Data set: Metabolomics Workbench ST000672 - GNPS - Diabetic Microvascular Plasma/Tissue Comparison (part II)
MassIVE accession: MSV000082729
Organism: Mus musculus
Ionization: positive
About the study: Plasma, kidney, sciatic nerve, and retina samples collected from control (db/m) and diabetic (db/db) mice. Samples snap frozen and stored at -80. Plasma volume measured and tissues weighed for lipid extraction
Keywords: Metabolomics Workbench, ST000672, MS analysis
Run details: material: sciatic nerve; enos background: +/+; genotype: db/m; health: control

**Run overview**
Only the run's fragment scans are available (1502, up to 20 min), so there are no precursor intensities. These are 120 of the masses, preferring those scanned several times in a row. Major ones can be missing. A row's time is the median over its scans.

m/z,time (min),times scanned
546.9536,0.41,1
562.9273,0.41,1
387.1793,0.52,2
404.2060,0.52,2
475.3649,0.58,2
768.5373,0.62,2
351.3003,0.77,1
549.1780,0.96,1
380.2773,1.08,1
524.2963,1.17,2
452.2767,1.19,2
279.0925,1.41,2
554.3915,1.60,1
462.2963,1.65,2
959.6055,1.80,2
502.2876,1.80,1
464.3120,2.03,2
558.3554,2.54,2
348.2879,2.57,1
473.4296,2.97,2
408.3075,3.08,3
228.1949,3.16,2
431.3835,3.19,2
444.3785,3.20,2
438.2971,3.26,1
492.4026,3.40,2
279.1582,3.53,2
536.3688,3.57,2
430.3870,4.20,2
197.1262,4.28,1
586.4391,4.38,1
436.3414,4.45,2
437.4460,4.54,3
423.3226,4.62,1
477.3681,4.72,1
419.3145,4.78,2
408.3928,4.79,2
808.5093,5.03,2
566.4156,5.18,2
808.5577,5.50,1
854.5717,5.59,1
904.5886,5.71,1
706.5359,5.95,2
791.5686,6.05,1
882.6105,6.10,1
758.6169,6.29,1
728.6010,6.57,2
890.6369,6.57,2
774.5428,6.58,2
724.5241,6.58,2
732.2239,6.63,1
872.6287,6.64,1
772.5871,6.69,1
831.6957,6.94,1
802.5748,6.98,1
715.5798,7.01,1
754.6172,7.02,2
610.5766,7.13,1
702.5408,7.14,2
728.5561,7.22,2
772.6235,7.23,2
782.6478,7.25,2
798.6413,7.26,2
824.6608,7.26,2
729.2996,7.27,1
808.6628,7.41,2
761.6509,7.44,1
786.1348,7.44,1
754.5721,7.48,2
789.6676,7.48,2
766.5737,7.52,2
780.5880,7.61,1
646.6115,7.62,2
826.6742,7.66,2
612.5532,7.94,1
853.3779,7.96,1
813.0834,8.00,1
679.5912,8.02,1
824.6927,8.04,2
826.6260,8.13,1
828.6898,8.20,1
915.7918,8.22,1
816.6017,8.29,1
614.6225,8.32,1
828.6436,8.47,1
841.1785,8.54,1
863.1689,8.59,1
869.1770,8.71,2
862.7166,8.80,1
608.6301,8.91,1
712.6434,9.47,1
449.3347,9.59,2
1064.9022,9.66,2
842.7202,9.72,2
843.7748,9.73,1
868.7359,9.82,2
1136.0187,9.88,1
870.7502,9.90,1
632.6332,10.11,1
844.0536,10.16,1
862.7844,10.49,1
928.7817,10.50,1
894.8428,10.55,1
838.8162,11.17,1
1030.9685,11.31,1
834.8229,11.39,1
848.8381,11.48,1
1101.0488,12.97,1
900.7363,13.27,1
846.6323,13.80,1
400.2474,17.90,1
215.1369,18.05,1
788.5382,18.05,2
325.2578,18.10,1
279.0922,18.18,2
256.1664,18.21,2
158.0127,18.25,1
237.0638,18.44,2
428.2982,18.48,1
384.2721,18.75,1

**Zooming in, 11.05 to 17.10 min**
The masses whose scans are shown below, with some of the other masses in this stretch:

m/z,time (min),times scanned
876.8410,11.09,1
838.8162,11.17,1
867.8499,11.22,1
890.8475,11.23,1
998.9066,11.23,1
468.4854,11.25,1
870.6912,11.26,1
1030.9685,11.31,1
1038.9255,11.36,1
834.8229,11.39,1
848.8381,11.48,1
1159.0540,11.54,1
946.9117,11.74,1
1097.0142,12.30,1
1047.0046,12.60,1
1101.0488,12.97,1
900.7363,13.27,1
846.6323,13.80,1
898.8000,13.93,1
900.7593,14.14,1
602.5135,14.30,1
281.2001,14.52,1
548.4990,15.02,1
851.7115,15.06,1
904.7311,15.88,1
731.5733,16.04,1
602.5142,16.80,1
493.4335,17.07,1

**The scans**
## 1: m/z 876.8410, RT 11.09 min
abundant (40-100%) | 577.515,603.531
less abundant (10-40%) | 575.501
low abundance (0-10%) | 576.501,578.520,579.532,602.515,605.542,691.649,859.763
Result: C56H110NO5+; most likely C56H106O5 as [M+NH4]+. No structure assigned.
Peaks:
  m/z 577.515 C37H69O4+
  m/z 579.532 C37H71O4+

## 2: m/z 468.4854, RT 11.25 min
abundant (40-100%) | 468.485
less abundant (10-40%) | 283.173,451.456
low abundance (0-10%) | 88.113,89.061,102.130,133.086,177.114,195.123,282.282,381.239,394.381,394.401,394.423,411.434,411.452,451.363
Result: By mass alone: 133.086 C6H13O3+, 88.113 C5H14N+. No formula scored well. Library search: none.

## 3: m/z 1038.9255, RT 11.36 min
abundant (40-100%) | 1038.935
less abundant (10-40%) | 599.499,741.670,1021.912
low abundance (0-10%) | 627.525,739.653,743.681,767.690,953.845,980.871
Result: Best ion formula, uncertain: C67H122NO6+. What was isolated is the M+2 isotope of that ion.

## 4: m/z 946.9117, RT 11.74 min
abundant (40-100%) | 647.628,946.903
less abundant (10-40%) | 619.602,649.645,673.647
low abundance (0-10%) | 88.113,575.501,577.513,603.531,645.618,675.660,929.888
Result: Mass differences fit NH3 to 929.888. No formula scored well. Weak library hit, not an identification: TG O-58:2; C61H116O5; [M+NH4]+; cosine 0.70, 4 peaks.

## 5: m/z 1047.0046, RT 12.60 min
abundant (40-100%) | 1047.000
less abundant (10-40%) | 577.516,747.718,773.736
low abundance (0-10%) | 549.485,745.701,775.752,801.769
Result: C67H132NO6+; most likely C67H128O6 as [M+NH4]+. No structure assigned.
Peaks:
  m/z 577.516 C37H69O4+
  m/z 747.718 C49H95O4+
  m/z 773.736 C51H97O4+
  m/z 775.752 C51H99O4+
  m/z 801.769 C53H101O4+
  m/z 1047.000 C67H132NO6+ (precursor)

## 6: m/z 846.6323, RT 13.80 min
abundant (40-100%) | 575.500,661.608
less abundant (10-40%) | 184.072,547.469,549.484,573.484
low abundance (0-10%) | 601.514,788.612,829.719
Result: Best ion formula, uncertain: C50H89NO7P+. This spectrum alone may not be enough to confirm it.
Peaks:
  m/z 184.072 C5H15NO4P+
  m/z 547.469 C35H63O4+
  m/z 549.484 C35H65O4+
  m/z 573.484 C37H65O4+
  m/z 575.500 C37H67O4+

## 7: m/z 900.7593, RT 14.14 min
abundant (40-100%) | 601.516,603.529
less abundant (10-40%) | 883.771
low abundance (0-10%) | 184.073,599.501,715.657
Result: C56H102NO7+; most likely C56H98O7 as [M+NH4]+. No structure assigned.
Peaks:
  m/z 601.516 C39H69O4+

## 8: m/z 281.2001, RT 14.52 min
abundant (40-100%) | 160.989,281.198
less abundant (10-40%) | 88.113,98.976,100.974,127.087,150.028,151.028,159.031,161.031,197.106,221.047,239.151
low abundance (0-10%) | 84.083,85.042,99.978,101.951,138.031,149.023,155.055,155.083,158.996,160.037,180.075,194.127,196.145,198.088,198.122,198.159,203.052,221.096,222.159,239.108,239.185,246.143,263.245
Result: By mass alone: 88.113 C5H14N+. No formula scored well. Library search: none.

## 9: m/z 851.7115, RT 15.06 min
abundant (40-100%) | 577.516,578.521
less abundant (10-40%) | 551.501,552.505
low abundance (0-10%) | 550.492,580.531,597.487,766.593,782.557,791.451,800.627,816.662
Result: Best ion formula, uncertain: C53H96NaO6+. This ion alone may not settle the call.

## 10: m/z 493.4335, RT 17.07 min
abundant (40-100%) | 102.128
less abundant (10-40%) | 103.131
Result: By mass alone: 102.128 C6H16N+. Tentative formulas, best first: C30H57N2O3+, score 0.15. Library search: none.

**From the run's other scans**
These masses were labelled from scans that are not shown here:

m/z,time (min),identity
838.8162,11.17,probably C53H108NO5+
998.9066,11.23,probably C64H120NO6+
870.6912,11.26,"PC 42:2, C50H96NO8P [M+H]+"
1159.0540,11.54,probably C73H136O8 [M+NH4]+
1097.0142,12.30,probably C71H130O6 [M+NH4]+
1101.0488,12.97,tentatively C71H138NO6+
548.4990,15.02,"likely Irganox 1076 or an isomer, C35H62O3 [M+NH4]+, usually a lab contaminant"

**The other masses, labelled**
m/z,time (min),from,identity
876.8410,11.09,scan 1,probably C56H106O5 [M+NH4]+
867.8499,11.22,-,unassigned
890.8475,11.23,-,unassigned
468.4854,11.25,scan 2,unassigned
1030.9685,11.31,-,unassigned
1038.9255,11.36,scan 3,perhaps an isotope peak of C67H122NO6+
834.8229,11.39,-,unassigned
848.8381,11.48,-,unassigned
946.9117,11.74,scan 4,unassigned
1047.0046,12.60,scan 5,probably C67H128O6 [M+NH4]+
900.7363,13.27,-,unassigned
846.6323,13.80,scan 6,tentatively C50H89NO7P+
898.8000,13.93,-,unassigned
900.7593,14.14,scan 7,probably C56H98O7 [M+NH4]+
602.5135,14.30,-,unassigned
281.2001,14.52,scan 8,unassigned
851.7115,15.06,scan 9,tentatively C53H96NaO6+
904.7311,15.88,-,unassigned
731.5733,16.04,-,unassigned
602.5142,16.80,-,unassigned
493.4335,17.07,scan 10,unassigned